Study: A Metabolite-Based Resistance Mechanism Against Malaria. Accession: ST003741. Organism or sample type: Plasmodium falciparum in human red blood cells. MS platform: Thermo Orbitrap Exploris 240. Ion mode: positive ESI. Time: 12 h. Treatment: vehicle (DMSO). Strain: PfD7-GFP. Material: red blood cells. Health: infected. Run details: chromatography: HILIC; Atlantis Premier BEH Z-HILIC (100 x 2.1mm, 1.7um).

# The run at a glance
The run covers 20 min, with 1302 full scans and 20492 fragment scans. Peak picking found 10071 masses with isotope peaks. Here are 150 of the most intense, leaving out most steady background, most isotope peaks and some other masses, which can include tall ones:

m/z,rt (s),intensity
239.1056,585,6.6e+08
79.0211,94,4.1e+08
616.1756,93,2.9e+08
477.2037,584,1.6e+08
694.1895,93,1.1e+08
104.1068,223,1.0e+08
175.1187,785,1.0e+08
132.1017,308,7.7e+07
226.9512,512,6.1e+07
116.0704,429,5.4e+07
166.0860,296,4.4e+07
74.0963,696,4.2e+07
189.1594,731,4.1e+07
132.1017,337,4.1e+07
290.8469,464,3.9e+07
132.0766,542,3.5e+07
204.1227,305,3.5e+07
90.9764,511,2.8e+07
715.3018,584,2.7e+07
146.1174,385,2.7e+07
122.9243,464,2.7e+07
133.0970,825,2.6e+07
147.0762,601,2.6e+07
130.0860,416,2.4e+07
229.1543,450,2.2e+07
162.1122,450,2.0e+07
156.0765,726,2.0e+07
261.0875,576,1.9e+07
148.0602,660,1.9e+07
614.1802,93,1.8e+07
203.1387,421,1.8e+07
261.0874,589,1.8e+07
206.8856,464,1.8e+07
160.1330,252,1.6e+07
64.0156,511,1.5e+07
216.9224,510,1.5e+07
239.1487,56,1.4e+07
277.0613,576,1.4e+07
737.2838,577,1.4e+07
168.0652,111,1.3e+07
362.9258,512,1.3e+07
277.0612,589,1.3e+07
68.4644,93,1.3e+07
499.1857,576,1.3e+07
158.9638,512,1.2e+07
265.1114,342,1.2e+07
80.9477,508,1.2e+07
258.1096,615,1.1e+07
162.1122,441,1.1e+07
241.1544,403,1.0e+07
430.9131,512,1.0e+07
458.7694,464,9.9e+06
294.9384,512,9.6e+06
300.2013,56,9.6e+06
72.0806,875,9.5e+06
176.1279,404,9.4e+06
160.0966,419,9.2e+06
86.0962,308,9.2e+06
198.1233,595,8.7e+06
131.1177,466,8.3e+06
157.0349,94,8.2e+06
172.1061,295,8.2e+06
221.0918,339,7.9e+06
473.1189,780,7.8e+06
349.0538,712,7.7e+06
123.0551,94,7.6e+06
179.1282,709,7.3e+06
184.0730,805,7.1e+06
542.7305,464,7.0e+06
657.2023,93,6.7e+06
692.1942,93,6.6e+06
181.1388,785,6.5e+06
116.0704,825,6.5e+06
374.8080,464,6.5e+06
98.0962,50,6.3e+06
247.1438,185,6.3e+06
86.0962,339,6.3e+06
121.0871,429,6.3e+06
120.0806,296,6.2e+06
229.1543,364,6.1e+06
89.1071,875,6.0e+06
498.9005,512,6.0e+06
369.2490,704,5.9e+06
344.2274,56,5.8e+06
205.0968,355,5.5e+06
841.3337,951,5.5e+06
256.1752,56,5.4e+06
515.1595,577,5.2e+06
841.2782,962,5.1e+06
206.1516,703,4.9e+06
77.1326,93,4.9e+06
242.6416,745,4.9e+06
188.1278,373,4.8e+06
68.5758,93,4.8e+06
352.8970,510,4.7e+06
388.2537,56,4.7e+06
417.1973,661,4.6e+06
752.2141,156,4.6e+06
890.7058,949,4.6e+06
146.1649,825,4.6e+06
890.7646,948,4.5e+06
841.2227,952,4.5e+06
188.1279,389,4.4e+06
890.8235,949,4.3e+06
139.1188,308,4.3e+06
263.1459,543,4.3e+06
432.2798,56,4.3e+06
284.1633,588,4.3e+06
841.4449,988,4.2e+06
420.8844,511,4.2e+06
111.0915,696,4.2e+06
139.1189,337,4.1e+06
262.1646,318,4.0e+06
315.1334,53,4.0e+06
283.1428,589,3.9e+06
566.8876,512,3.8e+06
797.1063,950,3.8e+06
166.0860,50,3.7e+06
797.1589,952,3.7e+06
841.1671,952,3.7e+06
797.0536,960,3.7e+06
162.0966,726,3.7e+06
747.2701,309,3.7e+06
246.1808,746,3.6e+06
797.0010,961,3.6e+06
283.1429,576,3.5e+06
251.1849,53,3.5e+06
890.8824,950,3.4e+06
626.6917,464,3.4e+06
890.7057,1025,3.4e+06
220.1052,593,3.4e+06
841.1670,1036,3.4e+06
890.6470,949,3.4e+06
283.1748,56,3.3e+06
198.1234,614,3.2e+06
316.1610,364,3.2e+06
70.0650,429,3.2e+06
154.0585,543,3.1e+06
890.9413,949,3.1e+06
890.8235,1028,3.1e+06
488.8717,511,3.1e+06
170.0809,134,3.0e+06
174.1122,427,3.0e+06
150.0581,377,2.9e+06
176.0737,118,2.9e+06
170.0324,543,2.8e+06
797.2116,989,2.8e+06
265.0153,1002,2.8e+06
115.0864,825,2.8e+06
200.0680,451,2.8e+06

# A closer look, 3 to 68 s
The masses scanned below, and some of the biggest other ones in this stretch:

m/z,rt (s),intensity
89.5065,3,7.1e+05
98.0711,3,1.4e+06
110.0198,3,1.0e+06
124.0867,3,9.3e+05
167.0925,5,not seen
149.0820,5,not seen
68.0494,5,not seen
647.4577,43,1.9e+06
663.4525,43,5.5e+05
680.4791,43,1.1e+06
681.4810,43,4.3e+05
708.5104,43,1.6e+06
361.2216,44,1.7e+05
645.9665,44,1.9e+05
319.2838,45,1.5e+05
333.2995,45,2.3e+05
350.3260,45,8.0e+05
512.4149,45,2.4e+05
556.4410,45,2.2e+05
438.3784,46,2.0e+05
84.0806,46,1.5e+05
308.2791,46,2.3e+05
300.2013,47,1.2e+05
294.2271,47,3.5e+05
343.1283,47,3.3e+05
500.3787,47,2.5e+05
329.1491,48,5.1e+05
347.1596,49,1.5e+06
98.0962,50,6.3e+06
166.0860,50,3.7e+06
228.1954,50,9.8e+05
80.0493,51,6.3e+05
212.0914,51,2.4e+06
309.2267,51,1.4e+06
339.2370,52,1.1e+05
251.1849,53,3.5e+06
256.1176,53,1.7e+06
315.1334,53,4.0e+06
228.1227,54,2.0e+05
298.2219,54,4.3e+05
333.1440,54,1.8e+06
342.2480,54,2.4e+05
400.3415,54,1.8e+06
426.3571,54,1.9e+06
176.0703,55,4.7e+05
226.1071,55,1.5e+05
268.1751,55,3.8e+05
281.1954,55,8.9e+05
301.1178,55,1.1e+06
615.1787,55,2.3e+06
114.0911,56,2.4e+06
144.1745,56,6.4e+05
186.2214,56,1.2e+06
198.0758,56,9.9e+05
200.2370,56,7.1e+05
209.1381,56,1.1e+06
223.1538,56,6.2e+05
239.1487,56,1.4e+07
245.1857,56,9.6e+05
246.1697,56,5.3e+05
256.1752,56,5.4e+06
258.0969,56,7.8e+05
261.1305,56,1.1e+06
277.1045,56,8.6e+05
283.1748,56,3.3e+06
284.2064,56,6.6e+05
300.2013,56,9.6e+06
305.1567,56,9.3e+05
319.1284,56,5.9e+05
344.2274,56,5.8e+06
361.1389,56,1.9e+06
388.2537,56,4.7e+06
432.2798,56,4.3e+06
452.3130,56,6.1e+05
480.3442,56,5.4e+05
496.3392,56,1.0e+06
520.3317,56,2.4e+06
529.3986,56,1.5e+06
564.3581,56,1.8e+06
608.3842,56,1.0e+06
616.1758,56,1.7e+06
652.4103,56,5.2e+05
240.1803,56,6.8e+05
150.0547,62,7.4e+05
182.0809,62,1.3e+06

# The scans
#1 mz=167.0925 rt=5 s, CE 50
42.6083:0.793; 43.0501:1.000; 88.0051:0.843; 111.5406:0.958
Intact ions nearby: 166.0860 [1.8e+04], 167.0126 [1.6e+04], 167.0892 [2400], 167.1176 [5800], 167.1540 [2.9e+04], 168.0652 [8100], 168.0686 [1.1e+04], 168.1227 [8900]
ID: The ion is C7H11N4O+. This scan alone may not settle the call.

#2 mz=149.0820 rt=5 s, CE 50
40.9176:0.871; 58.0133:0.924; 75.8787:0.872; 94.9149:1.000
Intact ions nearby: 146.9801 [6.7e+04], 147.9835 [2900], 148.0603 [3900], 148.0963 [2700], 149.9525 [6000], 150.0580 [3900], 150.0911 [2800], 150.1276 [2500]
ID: Best ion formula, uncertain: C7H9N4+. This ion alone may not settle the call. Some main peaks are unassigned, so the spectrum may be mixed.

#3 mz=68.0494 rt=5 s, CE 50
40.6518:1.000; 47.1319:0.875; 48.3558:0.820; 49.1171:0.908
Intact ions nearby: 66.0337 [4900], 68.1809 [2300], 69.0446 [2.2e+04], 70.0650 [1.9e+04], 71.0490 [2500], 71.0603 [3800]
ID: The ion is C4H6N+. May be an in-source fragment. Some main peaks are unassigned, so the spectrum may be mixed.

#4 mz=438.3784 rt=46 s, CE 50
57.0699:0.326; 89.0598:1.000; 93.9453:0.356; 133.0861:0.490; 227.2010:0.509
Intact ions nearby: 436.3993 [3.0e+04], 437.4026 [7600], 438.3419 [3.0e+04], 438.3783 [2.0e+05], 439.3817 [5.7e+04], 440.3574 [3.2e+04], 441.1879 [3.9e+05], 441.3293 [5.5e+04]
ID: C23H52NO6+; most likely C23H48O6 as [M+NH4]+. No structure assigned. This scan alone may not settle the call.
Annotated peaks:
227.2010 C14H27O2+
57.0699 C4H9+

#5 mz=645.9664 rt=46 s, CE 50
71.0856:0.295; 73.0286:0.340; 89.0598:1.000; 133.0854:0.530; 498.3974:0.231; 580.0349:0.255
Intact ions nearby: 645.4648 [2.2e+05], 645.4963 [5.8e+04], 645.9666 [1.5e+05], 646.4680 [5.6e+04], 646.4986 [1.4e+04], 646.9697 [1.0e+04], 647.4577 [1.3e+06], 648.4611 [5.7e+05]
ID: Small ions: 133.0854 C6H13O3+, 89.0598 C4H9O2+, 73.0286 C3H5O2+, 71.0856 C5H11+. Often a marker: 133.0854 (polyethylene glycol unit), 89.0598 (polyethylene glycol unit); isomers are possible.

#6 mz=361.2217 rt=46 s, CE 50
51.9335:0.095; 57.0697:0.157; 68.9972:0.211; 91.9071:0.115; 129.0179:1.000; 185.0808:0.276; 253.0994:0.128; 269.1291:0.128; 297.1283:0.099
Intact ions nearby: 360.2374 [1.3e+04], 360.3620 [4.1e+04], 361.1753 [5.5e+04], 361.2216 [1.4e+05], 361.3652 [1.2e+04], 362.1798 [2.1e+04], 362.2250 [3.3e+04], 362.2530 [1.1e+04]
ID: [M+H]+ of C18H32O7, probably Tributyl citrate, CCCCOC(=O)CC(O)(CC(=O)OCCCC)C(=O)OCCCC.
Candidates for C18H32O7 [M+H]+, with the chance of each:
72% Tributyl citrate, CCCCOC(=O)CC(O)(CC(=O)OCCCC)C(=O)OCCCC
8% dibutyl 2-(1-butylperoxyethenyl)-2-hydroxybutanedioate, C=C(OOCCCC)C(O)(CC(=O)OCCCC)C(=O)OCCCC
4% tris(2-methylpropyl) 2-hydroxypropane-1,2,3-tricarboxylate, CC(C)COC(=O)CC(O)(CC(=O)OCC(C)C)C(=O)OCC(C)C
16% something else
Annotated peaks:
185.0808 C9H13O4+
129.0179 C5H5O4+
68.9972 C3HO2+
57.0697 C4H9+ from *CCCC

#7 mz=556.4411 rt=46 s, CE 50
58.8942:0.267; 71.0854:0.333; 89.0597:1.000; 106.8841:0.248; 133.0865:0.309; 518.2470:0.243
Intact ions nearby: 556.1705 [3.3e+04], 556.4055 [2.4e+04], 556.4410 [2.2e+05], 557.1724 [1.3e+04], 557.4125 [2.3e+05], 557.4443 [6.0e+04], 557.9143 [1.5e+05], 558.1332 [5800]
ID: Tentatively Octaethylene glycol monododecyl ether, CCCCCCCCCCCCOCCOCCOCCOCCOCCOCCOCCOCCO or a related isomer (C28H58O9, [M+NH4]+).
Annotated peaks:
133.0865 C6H13O3+
89.0597 C4H9O2+
71.0854 C5H11+

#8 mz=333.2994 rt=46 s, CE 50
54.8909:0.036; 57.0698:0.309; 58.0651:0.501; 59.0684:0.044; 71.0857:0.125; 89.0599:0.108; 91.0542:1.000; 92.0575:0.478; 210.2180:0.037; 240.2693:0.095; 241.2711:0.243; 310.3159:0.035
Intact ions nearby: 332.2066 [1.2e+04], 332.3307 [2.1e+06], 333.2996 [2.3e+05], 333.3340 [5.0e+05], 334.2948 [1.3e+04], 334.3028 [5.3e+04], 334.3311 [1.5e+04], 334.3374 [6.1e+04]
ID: Tentatively 2-[2-(2-tridecoxyethoxy)ethoxy]ethanol, CCCCCCCCCCCCCOCCOCCOCCO or a related isomer (C19H40O4, [M+H]+). The spectrum may be mixed.
Annotated peaks:
91.0542 C7H7+
71.0857 C5H11+
57.0698 C4H9+

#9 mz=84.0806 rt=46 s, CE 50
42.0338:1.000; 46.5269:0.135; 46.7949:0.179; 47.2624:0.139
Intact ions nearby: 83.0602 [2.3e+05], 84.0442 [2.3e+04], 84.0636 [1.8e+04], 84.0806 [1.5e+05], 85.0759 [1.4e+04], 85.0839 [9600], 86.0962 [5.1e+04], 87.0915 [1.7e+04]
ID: C5H10N+; most likely C5H9N as [M+H]+. No structure assigned. This scan alone may not settle the call.
Candidates for C5H9N [M+H]+, with the chance of each:
13% Pentanenitrile, CCCCC#N
3% Isovaleronitrile, CC(C)CC#N
84% something else
Annotated peaks:
42.0338 C2H4N+ (loss of C3H6)

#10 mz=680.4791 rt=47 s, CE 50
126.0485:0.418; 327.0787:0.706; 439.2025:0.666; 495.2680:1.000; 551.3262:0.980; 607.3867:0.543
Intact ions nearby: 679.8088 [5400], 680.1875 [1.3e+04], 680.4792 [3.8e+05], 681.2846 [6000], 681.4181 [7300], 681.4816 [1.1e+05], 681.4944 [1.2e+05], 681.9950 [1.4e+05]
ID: The ion is C42H67NO4P+.

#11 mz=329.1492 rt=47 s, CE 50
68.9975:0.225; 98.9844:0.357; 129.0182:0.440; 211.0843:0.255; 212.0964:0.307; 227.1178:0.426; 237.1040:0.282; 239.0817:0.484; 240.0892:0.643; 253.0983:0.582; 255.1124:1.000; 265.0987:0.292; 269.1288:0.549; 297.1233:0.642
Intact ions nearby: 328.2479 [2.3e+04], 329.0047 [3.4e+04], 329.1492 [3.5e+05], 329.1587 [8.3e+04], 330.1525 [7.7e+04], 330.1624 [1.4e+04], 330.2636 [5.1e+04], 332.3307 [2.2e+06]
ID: C18H21N2O4+; most likely C18H20N2O4 as [M+H]+. No structure assigned.
Candidates for C18H20N2O4 [M+H]+, with the chance of each:
13% C=CC1=C(C)C(=O)NC1=Cc1[nH]c(C=O)c(CCC(=O)OC)c1C
6% CCC1=C2CCc3c([nH]c(C=O)c3CCC(=O)OC)C=C2NC1=O
5% C=CC1=C(C)C(=Cc2[nH]c(C=O)c(CCC(=O)OC)c2C)NC1=O
76% something else
Annotated peaks:
297.1233 C17H17N2O3+ (loss of CH4O)
269.1288 C16H17N2O2+ (loss of C2H4O2)
255.1124 C15H15N2O2+ (loss of C3H6O2)
240.0892 C14H12N2O2+•
239.0817 C14H11N2O2+ (loss of C4H10O2)
227.1178 C14H15N2O+
211.0843 C10H13NO4+•
129.0182 C5H5O4+
68.9975 C3HO2+

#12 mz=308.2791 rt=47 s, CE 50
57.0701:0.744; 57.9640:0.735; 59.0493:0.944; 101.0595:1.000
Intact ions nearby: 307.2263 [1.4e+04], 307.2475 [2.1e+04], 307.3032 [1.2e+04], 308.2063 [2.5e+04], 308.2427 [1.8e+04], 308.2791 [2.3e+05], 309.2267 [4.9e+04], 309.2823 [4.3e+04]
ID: C16H38NO4+; most likely C16H34O4 as [M+NH4]+. No structure assigned. Class: Organooxygen compounds. This scan alone may not settle the call.
Candidates for C16H34O4 [M+NH4]+, with the chance of each:
43% 2-[2-(2-decoxyethoxy)ethoxy]ethanol, CCCCCCCCCCOCCOCCOCCO
57% something else
Annotated peaks:
101.0595 C5H9O2+
59.0493 C3H7O+
57.0701 C4H9+

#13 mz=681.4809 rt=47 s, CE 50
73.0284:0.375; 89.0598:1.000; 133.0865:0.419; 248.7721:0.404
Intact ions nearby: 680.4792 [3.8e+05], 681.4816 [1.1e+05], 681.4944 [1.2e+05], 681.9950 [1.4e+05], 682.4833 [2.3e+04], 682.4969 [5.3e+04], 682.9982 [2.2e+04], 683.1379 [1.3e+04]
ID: The ion is C42H67NO4P+. What was isolated is the M+1 isotope of that ion. The spectrum may be mixed.

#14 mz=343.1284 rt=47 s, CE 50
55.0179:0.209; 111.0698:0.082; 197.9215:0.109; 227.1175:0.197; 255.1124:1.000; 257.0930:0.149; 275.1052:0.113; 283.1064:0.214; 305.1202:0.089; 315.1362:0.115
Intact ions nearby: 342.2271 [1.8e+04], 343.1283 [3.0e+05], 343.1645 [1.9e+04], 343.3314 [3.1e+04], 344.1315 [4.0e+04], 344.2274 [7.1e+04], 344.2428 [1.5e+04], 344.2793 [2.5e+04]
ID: The ion is C18H19N2O5+.
Annotated peaks:
255.1124 C15H15N2O2+ (loss of C3H4O3)
227.1175 C14H15N2O+
55.0179 C3H3O+

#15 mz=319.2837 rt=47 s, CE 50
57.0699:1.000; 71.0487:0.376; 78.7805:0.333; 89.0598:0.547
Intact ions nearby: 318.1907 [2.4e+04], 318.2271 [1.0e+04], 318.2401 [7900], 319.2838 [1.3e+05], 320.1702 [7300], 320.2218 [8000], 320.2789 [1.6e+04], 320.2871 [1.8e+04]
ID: The ion is C18H39O4+.
Candidates for C18H38O4 [M+H]+, with the chance of each:
9% CCCCCCCCOCCOCCOCCOC(C)(C)C
5% Triethylene Glycol Monododecyl Ether, CCCCCCCCCCCCOCCOCCOCCO
3% 2-[2-[2-(10-methylundecoxy)ethoxy]ethoxy]ethanol, CC(C)CCCCCCCCCOCCOCCOCCO
83% something else
Annotated peaks:
71.0487 C4H7O+
57.0699 C4H9+

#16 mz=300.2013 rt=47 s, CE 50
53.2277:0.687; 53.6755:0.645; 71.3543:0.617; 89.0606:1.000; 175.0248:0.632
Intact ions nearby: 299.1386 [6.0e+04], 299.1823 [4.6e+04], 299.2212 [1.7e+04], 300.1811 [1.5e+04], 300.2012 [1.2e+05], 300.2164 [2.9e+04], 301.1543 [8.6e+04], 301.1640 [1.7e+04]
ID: Best ion formula, uncertain: C12H30NO7+. This scan alone may not settle the call. Some main peaks are unassigned, so the spectrum may be mixed.

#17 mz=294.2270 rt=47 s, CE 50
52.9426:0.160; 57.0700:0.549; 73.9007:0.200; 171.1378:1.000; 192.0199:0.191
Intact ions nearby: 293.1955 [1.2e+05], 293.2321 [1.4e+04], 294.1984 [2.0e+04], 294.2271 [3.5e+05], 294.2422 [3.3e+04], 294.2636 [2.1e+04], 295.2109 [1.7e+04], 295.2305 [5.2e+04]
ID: Best ion formula, uncertain: C14H32NO5+. Some main peaks are unassigned, so the spectrum may be mixed.

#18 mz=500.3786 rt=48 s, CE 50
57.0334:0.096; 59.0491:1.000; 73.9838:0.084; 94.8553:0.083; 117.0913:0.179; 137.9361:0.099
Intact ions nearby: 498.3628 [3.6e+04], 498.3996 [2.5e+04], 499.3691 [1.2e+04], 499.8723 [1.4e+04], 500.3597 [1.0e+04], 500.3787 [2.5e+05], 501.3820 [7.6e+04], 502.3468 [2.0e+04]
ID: Tentatively PPG (8), CC(O)COC(C)COC(C)COC(C)COC(C)COC(C)COC(C)COC(C)CO (C24H50O9, [M+NH4]+).
Candidates for C24H50O9 [M+NH4]+, with the chance of each:
70% PPG (8), CC(O)COC(C)COC(C)COC(C)COC(C)COC(C)COC(C)COC(C)CO
6% CC(O)COC(C)COC(C)COC(C)COCC(C)OCC(C)OCC(C)OCC(C)O
24% something else
Annotated peaks:
117.0913 C6H13O2+
59.0491 C3H7O+
57.0334 C3H5O+

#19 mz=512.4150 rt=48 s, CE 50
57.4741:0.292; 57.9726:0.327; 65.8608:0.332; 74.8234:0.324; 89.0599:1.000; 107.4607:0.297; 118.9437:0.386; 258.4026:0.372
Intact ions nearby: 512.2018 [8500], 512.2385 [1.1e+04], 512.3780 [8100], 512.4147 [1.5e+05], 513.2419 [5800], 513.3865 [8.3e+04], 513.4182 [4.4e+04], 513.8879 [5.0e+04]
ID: Best ion formula, uncertain: C26H58NO8+. Some main peaks are unassigned, so the spectrum may be mixed.

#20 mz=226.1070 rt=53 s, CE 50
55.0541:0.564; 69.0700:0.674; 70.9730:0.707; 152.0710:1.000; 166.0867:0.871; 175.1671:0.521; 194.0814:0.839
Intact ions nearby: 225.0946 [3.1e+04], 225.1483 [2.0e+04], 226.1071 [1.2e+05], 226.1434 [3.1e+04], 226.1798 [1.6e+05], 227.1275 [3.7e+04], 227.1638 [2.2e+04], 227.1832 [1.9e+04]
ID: The ion is C11H16NO4+.
Annotated peaks:
194.0814 C10H12NO3+ (loss of CH4O)
166.0867 C9H12NO2+ (loss of C2H4O2)
152.0710 C8H10NO2+ (loss of C3H6O2)
69.0700 C5H9+
55.0541 C4H7+

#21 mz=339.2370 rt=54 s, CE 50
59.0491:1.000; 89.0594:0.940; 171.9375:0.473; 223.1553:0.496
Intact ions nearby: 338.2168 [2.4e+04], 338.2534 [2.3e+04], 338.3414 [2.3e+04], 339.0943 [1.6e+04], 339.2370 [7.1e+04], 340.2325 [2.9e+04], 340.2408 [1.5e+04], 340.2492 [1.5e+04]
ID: Best ion formula, uncertain: C16H35O7+.
Candidates for C16H34O7 [M+H]+, with the chance of each:
28% COCCOCCOCCOCCOCCOCCOC(C)C
7% COCC(O)COC(C)COC(C)COC(C)COC(C)CO
4% CC(O)COC(C)COC(C)COC(CO)CC(O)CCCO
61% something else
Annotated peaks:
89.0594 C4H9O2+
59.0491 C3H7O+

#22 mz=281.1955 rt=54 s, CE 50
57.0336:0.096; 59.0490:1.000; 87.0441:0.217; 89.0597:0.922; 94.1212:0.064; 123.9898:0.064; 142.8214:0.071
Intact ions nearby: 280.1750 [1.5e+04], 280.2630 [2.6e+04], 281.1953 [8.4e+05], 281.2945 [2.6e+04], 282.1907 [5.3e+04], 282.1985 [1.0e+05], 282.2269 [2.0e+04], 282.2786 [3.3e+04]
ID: C13H29O6+; most likely C13H28O6 as [M+H]+. No structure assigned. Class: Organooxygen compounds.
Annotated peaks:
89.0597 C4H9O2+
87.0441 C4H7O2+
59.0490 C3H7O+
57.0336 C3H5O+

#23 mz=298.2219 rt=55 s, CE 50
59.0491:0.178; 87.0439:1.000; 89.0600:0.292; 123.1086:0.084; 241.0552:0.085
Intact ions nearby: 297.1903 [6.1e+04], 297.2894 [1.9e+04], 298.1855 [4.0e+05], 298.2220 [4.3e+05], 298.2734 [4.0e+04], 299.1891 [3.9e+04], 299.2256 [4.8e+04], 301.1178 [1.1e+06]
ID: Elutes with scan 22, and together they fit one molecule, C13H28O6, as [M+H]+ there and [M+NH4]+ here. That would make the ion C13H32NO6+.
Annotated peaks:
89.0600 C4H9O2+
87.0439 C4H7O2+
59.0491 C3H7O+

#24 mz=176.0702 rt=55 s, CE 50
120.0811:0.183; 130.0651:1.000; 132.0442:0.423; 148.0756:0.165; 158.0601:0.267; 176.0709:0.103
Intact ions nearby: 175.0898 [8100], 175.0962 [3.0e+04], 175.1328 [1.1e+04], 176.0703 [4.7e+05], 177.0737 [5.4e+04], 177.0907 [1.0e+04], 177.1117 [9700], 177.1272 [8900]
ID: C10H10NO2+; most likely C10H9NO2 as [M+H]+. No structure assigned.
Annotated peaks:
176.0709 C10H10NO2+ (precursor)
158.0601 C10H8NO+ (loss of H2O)
148.0756 C9H10NO+ (loss of CO)
132.0442 C8H6NO+ (loss of C2H4O)
130.0651 C9H8N+ (loss of CH2O2)
120.0811 C8H10N+ (loss of C2O2)

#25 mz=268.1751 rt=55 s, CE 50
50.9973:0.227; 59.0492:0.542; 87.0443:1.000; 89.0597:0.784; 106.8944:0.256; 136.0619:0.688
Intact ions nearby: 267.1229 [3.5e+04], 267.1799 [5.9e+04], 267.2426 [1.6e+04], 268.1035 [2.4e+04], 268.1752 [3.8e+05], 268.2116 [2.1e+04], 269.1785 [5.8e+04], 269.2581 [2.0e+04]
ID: C11H26NO6+; most likely C11H22O6 as [M+NH4]+. No structure assigned.
Candidates for C11H22O6 [M+NH4]+, with the chance of each:
33% COCCOCCOCCOCCOCC=O
6% methyl 3-[2-[2-(2-methoxyethoxy)ethoxy]ethoxy]propanoate, COCCOCCOCCOCCC(=O)OC
61% something else
Annotated peaks:
89.0597 C4H9O2+
87.0443 C4H7O2+
59.0492 C3H7O+

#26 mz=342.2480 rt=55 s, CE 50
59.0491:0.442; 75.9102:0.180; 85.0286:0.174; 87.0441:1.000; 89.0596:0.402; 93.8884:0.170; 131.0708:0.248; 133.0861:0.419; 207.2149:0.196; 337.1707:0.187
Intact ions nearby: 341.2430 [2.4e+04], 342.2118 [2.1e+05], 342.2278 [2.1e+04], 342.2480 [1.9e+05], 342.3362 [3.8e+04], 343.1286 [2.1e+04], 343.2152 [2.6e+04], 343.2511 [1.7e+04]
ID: Best ion formula, uncertain: C15H36NO7+. This ion alone may not settle the call. The spectrum may be mixed.
Annotated peaks:
133.0861 C6H13O3+
131.0708 C6H11O3+
89.0596 C4H9O2+
87.0441 C4H7O2+
85.0286 C4H5O2+
59.0491 C3H7O+

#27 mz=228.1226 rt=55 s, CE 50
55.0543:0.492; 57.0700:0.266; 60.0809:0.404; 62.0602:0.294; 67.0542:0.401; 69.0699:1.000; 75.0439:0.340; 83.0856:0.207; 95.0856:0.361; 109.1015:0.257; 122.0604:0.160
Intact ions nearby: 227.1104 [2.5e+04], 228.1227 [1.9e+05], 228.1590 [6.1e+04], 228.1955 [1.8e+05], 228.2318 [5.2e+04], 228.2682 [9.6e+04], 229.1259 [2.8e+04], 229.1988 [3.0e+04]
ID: The ion is C11H18NO4+.
Annotated peaks:
109.1015 C8H13+
95.0856 C7H11+
83.0856 C6H11+
75.0439 C3H7O2+
69.0699 C5H9+
67.0542 C5H7+
57.0700 C4H9+
55.0543 C4H7+

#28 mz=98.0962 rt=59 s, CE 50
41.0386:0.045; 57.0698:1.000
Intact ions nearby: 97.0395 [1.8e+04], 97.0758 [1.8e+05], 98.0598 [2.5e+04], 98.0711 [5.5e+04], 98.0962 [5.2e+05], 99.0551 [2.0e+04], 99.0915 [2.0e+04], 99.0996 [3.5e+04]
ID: The ion is C6H12N+.
Annotated peaks:
57.0698 C4H9+ (loss of C2H3N)
41.0386 C3H5+ (loss of C3H7N)

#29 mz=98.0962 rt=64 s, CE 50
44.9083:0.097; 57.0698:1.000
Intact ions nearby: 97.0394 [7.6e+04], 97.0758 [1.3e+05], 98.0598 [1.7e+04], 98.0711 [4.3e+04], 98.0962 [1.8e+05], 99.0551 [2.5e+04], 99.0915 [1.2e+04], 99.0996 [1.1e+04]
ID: The ion is C6H12N+.
Annotated peaks:
57.0698 C4H9+ (loss of C2H3N)

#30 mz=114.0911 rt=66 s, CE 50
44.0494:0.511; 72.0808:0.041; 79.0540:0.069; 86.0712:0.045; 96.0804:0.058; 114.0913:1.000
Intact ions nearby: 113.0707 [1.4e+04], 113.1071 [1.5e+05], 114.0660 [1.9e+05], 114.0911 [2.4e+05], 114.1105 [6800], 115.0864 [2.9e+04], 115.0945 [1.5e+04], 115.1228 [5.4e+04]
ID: The ion is C6H12NO+.
Annotated peaks:
114.0913 C6H12NO+ (precursor)
96.0804 C6H10N+ (loss of H2O)
79.0540 C6H7+ (loss of H2O + NH3)
72.0808 C4H10N+ (loss of C2H2O)
44.0494 C2H6N+ (loss of C4H6O)

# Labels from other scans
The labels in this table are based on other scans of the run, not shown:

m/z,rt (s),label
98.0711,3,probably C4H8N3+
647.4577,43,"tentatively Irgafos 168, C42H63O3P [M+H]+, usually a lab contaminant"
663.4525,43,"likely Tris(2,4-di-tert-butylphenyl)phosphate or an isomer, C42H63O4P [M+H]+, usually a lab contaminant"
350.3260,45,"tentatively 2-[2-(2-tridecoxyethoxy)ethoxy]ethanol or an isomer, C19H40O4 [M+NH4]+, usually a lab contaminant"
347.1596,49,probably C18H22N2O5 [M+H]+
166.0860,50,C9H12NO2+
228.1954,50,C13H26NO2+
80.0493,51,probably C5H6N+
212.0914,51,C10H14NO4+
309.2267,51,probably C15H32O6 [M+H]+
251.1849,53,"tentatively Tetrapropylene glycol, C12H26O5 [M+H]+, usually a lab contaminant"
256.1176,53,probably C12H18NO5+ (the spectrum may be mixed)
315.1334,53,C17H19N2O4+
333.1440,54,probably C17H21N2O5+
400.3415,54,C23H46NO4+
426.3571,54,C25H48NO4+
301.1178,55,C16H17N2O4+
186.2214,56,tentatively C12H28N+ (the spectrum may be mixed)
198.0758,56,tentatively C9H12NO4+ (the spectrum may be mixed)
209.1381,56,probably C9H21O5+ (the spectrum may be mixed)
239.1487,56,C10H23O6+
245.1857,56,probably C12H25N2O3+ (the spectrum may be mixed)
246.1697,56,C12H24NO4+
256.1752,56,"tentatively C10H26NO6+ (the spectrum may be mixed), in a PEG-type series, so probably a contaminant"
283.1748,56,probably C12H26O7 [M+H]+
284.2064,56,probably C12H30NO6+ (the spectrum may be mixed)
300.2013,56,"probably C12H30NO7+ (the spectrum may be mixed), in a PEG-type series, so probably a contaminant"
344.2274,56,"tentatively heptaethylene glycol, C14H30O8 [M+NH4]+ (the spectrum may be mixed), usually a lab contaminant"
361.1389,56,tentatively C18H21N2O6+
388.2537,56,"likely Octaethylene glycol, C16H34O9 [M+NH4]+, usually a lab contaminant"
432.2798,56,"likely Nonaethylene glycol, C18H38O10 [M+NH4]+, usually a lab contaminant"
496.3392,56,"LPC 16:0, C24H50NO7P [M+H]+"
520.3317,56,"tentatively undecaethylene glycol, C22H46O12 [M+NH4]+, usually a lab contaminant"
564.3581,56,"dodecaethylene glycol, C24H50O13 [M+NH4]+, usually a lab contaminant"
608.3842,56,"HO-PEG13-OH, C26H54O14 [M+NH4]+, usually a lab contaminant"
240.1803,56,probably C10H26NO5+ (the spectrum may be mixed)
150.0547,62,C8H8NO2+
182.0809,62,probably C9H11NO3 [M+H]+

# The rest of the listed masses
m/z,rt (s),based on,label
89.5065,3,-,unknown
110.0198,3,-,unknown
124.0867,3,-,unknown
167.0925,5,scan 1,"probably C7H11N4O+ (not in the survey scan, so doubtful)"
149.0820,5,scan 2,"tentatively C7H9N4+ (the spectrum may be mixed) (not in the survey scan, so doubtful)"
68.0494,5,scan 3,"probably C4H6N+ (the spectrum may be mixed) (not in the survey scan, so doubtful)"
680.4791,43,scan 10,probably C42H67NO4P+
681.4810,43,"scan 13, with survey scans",probably an isotope peak of 680.4791
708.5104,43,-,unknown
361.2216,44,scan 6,"likely Tributyl citrate, C18H32O7 [M+H]+, usually a lab contaminant"
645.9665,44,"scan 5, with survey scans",probably an isotope peak of 645.4648
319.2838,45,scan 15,C18H39O4+
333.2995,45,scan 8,"tentatively 2-[2-(2-tridecoxyethoxy)ethoxy]ethanol or an isomer, C19H40O4 [M+H]+ (the spectrum may be mixed), usually a lab contaminant"
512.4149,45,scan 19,"tentatively C26H58NO8+ (the spectrum may be mixed), in a PEG-type series, so probably a contaminant"
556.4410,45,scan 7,"tentatively Octaethylene glycol monododecyl ether or an isomer, C28H58O9 [M+NH4]+, usually a lab contaminant"
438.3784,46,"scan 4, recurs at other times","probably C23H48O6 [M+NH4]+ (perhaps background, or a peak's tail)"
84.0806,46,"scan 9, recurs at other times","probably C5H9N [M+H]+ (perhaps background, or a peak's tail)"
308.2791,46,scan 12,probably C16H34O4 [M+NH4]+
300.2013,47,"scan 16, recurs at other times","tentatively C12H30NO7+ (the spectrum may be mixed) (perhaps background, or a peak's tail)"
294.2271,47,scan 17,tentatively C14H32NO5+ (the spectrum may be mixed)
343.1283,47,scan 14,C18H19N2O5+
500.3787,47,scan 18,"tentatively PPG (8), C24H50O9 [M+NH4]+, usually a lab contaminant"
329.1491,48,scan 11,probably C18H20N2O4 [M+H]+
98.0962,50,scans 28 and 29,C6H12N+
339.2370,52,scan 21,tentatively C16H35O7+
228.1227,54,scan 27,C11H18NO4+
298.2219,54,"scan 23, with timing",probably [M+NH4]+ of the molecule that gives 281.1954 (C13H28O6)
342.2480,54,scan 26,tentatively C15H36NO7+ (the spectrum may be mixed)
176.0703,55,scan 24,probably C10H9NO2 [M+H]+
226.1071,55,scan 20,C11H16NO4+
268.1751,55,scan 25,probably C11H22O6 [M+NH4]+
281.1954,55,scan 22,probably C13H28O6 [M+H]+
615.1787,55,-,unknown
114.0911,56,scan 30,C6H12NO+
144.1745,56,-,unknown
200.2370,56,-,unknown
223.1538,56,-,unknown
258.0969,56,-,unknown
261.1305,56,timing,probably [M+Na]+ of the molecule that gives 239.1487 (C10H22O6)
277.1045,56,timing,probably [M+K]+ of the molecule that gives 239.1487 (C10H22O6)
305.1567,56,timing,probably [M+Na]+ of the molecule that gives 283.1748 (C12H26O7)
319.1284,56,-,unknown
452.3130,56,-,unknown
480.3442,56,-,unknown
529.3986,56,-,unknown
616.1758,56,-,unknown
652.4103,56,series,"likely an ethoxylated polymer, in a series with steps of C2H4O"

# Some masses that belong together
- At 55 s, 2 masses probably come from one molecule, C13H28O6: 281.1954 [M+H]+ and 298.2219 [M+NH4]+.
- At 56 s, 2 masses probably come from one molecule, C12H26O7: 283.1748 [M+H]+ and 305.1567 [M+Na]+.
- At 56 s, 3 masses probably come from one molecule, C10H22O6: 239.1487 [M+H]+, 261.1305 [M+Na]+ and 277.1045 [M+K]+.